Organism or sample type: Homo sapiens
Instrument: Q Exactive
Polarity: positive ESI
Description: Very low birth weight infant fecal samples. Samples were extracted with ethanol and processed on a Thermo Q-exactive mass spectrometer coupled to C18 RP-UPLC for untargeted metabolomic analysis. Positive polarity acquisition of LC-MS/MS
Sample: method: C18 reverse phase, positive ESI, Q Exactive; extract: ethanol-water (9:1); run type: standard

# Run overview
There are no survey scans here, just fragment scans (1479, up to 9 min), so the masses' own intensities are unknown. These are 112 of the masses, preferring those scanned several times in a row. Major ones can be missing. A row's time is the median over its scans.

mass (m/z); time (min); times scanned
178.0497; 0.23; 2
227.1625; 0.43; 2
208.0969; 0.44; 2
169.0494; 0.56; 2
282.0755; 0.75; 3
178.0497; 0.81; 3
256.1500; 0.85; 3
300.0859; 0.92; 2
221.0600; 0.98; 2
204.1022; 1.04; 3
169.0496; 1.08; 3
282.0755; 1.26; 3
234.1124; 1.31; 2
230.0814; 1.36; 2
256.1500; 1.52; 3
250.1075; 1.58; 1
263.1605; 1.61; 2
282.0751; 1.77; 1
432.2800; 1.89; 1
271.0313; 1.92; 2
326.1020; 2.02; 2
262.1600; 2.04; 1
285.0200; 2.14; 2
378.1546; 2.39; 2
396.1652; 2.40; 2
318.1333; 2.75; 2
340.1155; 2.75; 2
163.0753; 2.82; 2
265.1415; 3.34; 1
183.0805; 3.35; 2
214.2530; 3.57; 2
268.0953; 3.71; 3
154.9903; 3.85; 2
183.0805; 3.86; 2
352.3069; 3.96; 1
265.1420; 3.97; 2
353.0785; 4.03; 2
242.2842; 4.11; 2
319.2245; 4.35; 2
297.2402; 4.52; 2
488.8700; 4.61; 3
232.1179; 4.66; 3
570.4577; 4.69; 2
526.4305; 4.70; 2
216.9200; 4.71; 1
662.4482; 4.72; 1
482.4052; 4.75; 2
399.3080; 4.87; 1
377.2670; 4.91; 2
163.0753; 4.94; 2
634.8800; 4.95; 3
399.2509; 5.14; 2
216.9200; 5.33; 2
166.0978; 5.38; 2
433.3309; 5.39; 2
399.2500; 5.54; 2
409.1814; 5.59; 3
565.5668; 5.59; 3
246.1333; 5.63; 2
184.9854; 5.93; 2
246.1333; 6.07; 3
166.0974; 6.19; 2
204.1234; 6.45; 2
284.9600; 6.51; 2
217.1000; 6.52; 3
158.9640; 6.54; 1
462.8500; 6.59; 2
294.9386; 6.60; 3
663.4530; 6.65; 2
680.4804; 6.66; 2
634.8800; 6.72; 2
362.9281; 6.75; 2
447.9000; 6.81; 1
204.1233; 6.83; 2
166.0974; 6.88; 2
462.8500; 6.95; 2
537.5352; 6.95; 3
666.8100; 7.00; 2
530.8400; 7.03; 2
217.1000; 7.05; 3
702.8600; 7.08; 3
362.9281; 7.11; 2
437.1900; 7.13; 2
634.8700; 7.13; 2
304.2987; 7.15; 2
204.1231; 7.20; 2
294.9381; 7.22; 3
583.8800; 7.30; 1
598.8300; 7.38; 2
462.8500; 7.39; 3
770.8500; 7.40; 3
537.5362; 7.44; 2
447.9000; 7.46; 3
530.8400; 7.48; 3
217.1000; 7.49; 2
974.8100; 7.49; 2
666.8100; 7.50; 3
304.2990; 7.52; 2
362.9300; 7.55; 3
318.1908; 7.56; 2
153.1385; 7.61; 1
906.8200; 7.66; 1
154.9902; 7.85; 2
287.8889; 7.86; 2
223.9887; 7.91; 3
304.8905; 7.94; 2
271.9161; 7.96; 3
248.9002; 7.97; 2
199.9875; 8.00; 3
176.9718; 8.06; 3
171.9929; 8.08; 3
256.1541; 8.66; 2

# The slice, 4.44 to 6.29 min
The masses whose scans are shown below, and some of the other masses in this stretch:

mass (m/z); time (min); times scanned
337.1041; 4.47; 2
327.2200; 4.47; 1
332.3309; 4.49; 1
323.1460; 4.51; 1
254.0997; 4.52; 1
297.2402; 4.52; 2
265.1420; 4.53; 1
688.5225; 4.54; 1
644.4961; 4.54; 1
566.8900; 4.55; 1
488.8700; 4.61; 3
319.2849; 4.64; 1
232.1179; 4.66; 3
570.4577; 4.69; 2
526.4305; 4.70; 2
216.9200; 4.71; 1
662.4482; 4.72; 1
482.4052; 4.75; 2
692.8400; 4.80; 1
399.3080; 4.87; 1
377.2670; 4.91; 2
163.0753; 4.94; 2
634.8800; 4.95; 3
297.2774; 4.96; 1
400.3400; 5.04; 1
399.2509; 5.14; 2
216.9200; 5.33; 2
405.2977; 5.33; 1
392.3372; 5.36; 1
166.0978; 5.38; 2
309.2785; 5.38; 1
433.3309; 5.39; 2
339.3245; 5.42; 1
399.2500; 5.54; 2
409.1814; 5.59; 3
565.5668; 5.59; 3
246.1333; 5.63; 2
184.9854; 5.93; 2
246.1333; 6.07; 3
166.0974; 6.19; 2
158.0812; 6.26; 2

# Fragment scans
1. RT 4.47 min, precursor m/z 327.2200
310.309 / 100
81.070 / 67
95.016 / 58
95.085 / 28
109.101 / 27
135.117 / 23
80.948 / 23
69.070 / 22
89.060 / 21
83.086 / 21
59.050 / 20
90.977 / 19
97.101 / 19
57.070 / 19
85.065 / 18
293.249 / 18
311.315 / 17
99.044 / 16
Low-mass fragments fit 135.117 C10H15+, 109.101 C8H13+, 97.101 C7H13+, 95.085 C7H11+, 89.060 C4H9O2+, 83.086 C6H11+, 81.070 C6H9+, 69.070 C5H9+, 59.050 C3H7O+, 57.070 C4H9+. Often a marker: 89.060 (polyethylene glycol unit); isomers are possible.

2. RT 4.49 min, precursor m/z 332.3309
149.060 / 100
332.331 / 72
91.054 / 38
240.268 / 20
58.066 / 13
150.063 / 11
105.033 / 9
The ion is C23H42N+.

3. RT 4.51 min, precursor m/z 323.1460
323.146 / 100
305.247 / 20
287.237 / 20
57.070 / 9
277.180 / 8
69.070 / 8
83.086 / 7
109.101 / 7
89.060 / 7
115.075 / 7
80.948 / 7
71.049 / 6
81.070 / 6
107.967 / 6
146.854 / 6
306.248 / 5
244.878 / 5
Low-mass fragments fit 109.101 C8H13+, 89.060 C4H9O2+, 83.086 C6H11+, 81.070 C6H9+, 69.070 C5H9+, 57.070 C4H9+. Often a marker: 89.060 (polyethylene glycol unit); isomers are possible.

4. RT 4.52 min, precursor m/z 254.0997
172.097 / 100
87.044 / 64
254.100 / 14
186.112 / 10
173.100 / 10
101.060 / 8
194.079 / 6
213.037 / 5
[M+Na]+ of C10H17NO5; best candidate, uncertain: 2-[acetyl(2-acetyloxyethyl)amino]ethyl acetate, CC(=O)OCCN(CCOC(C)=O)C(C)=O. Class: Carboxylic acids and derivatives.
Fragment ions:
254.100: C10H17NNaO5+ precursor
194.079: C8H13NNaO3+
186.112: C9H16NO3+
172.097: C8H14NO3+
101.060: C5H9O2+
87.044: C4H7O2+
Chance of each structure for C10H17NO5 [M+Na]+:
0.65 2-[acetyl(2-acetyloxyethyl)amino]ethyl acetate, CC(=O)OCCN(CCOC(C)=O)C(C)=O
0.35 not listed

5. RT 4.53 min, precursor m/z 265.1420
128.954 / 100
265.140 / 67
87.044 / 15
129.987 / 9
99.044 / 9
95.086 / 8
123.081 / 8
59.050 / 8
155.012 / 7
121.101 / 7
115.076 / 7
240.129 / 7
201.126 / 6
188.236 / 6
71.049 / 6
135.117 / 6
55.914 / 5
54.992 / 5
Low-mass fragments fit 135.117 C10H15+, 123.081 C8H11O+, 121.101 C9H13+, 115.076 C6H11O2+, 95.086 C7H11+, 87.044 C4H7O2+, 59.050 C3H7O+.

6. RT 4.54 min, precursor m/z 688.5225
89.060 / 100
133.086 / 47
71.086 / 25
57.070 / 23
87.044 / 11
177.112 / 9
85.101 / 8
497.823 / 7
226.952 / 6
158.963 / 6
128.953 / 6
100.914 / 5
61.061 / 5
Tentatively CCCCCCCCCCCCOCCOCCOCCOCCOCCOCCOCCOCCOCCOCCOCCO or a related isomer (C34H70O12, [M+NH4]+). Class: Organooxygen compounds.
Fragment ions:
177.112: C8H17O4+
133.086: C6H13O3+
89.060: C4H9O2+
87.044: C4H7O2+
85.101: C6H13+
71.086: C5H11+
57.070: C4H9+

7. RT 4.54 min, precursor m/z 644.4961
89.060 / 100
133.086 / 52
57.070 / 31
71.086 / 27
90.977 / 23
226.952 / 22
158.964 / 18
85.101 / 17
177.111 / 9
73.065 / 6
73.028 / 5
Tentatively CCCCCCCCCCCCOCCOCCOCCOCCOCCOCCOCCOCCOCCOCCO or a related isomer (C32H66O11, [M+NH4]+). Class: Organooxygen compounds.
Fragment ions:
177.111: C8H17O4+
133.086: C6H13O3+
89.060: C4H9O2+
85.101: C6H13+
73.065: C4H9O+
73.028: C3H5O2+
71.086: C5H11+
57.070: C4H9+

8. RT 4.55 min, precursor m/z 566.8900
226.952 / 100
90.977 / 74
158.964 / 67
Reads as salt cluster ion.

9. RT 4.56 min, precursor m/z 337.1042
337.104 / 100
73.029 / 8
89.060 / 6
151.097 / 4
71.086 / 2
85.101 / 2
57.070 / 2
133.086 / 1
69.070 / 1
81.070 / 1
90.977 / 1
Formula candidates: C13H22O8P+ 0.60; C15H17N2O7+ 0.18; C18H18NaO5+ 0.17. Under C13H22O8P+: assigned ions: 151.097 C6H15O4+, 133.086 C6H13O3+, 89.060 C4H9O2+, 85.101 C6H13+, 81.070 C6H9+, 73.029 C3H5O2+, 71.086 C5H11+, 69.070 C5H9+, 57.070 C4H9+.

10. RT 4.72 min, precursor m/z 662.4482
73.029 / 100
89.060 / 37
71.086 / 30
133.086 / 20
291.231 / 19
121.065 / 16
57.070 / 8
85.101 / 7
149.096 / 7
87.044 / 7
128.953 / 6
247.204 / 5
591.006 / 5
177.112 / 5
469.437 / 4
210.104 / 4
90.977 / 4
Ion C34H64NO11+, likely [M+NH4]+ of C34H60O11; structure open. Class: Benzene and substituted derivatives.
Fragment ions:
469.437: C33H57O+
291.231: C19H31O2+
177.112: C8H17O4+
149.096: C10H13O+
133.086: C6H13O3+
121.065: C8H9O+
89.060: C4H9O2+
87.044: C4H7O2+
85.101: C6H13+
73.029: C3H5O2+
71.086: C5H11+
57.070: C4H9+
Chance of each structure for C34H60O11 [M+NH4]+:
0.14 CCCCCCCCCc1ccc(OCCOCCOCCOCCOCCOCCOCCOCCOCCOC=O)cc1 (in silico)
0.13 CCCCCCCCCc1ccc(OCCOCCOCCOCCOCCOCCOCCOCCOCCC(=O)O)cc1
0.05 CCCCCCCCCc1ccc(OCCOCCOCCOCCOCCOCCOCCOCCOCC(=O)OC)cc1
0.68 not listed

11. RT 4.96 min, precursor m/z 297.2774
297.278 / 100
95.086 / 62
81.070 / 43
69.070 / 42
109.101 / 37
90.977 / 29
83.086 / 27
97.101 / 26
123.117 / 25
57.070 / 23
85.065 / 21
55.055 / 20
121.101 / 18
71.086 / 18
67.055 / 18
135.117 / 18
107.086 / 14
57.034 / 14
Ion C19H37O2+, likely [M+H]+ of C19H36O2; structure open.
Fragment ions:
297.278: C19H37O2+ precursor
135.117: C10H15+
123.117: C9H15+
121.101: C9H13+
109.101: C8H13+
107.086: C8H11+
97.101: C7H13+
95.086: C7H11+
85.065: C5H9O+
83.086: C6H11+
81.070: C6H9+
71.086: C5H11+
69.070: C5H9+
67.055: C5H7+
57.070: C4H9+
57.034: C3H5O+
55.055: C4H7+

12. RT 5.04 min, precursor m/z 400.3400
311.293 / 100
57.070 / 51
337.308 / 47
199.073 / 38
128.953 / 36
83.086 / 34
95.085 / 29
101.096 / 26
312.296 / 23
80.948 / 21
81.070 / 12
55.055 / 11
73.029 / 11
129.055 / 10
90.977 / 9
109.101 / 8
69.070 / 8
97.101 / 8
The ion is C21H47NNaO4+. This ion alone may not settle the call.
Fragment ions:
337.308: C20H42NaO2+
311.293: C20H39O2+
109.101: C8H13+
101.096: C6H13O+
97.101: C7H13+
95.085: C7H11+
83.086: C6H11+
81.070: C6H9+
73.029: C3H5O2+
69.070: C5H9+
57.070: C4H9+
55.055: C4H7+

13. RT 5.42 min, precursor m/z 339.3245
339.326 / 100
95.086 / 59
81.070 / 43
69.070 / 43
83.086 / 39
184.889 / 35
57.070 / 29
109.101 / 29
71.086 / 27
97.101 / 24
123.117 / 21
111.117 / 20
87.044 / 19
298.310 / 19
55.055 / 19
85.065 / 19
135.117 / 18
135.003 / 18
Ion C22H43O2+, likely [M+H]+ of C22H42O2; structure open.
Fragment ions:
339.326: C22H43O2+ precursor
135.117: C10H15+
123.117: C9H15+
111.117: C8H15+
109.101: C8H13+
97.101: C7H13+
95.086: C7H11+
87.044: C4H7O2+
85.065: C5H9O+
83.086: C6H11+
81.070: C6H9+
71.086: C5H11+
69.070: C5H9+
57.070: C4H9+
55.055: C4H7+

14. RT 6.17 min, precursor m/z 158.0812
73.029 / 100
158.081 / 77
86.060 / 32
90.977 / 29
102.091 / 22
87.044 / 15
Best ion formula, uncertain: C7H12NO3+.
Fragment ions:
158.081: C7H12NO3+ precursor
102.091: C5H12NO+
87.044: C4H7O2+
86.060: C4H8NO+
73.029: C3H5O2+

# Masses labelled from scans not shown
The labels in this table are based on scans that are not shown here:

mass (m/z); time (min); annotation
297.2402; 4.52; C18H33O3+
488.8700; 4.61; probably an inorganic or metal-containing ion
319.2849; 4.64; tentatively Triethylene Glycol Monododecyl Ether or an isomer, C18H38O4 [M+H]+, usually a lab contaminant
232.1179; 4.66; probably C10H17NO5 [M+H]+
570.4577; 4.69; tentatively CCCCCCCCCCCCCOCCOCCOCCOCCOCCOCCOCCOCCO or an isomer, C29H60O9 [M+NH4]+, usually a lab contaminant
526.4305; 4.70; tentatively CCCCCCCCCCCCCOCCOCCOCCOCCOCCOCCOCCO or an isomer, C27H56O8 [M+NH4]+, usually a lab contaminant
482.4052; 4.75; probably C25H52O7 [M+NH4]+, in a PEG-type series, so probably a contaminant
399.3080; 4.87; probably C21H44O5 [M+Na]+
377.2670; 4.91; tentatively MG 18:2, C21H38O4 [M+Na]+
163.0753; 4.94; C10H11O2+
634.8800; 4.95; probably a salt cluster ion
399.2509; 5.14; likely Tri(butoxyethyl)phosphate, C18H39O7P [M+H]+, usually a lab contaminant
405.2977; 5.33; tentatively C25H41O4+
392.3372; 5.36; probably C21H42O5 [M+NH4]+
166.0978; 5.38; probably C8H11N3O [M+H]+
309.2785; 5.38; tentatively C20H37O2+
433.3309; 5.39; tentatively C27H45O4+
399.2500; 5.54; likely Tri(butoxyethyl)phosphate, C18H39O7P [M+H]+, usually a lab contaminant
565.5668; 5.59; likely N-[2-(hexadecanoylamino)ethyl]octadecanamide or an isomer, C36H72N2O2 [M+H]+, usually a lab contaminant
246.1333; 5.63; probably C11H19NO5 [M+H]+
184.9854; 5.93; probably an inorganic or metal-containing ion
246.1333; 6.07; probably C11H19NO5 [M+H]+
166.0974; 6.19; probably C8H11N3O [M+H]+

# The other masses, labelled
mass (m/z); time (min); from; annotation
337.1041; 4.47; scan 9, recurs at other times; unknown (perhaps background, or a peak's tail)
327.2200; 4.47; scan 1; unknown
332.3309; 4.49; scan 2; probably C23H42N+
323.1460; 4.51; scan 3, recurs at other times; unknown (perhaps background, or a peak's tail)
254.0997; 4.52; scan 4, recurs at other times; tentatively 2-[acetyl(2-acetyloxyethyl)amino]ethyl acetate, C10H17NO5 [M+Na]+, usually a lab contaminant (perhaps background, or a peak's tail)
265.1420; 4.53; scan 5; unknown
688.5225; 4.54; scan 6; tentatively CCCCCCCCCCCCOCCOCCOCCOCCOCCOCCOCCOCCOCCOCCOCCO or an isomer, C34H70O12 [M+NH4]+, usually a lab contaminant
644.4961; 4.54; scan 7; tentatively CCCCCCCCCCCCOCCOCCOCCOCCOCCOCCOCCOCCOCCOCCO or an isomer, C32H66O11 [M+NH4]+, usually a lab contaminant
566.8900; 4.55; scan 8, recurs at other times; probably a salt cluster ion (perhaps background, or a peak's tail)
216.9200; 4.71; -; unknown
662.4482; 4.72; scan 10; probably C34H60O11 [M+NH4]+, in a PEG-type series, so probably a contaminant
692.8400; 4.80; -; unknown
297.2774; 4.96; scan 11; probably C19H36O2 [M+H]+
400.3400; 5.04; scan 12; probably C21H47NNaO4+
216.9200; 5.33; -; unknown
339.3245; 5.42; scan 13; probably C22H42O2 [M+H]+
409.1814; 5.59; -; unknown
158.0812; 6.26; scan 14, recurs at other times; tentatively C7H12NO3+ (perhaps background, or a peak's tail)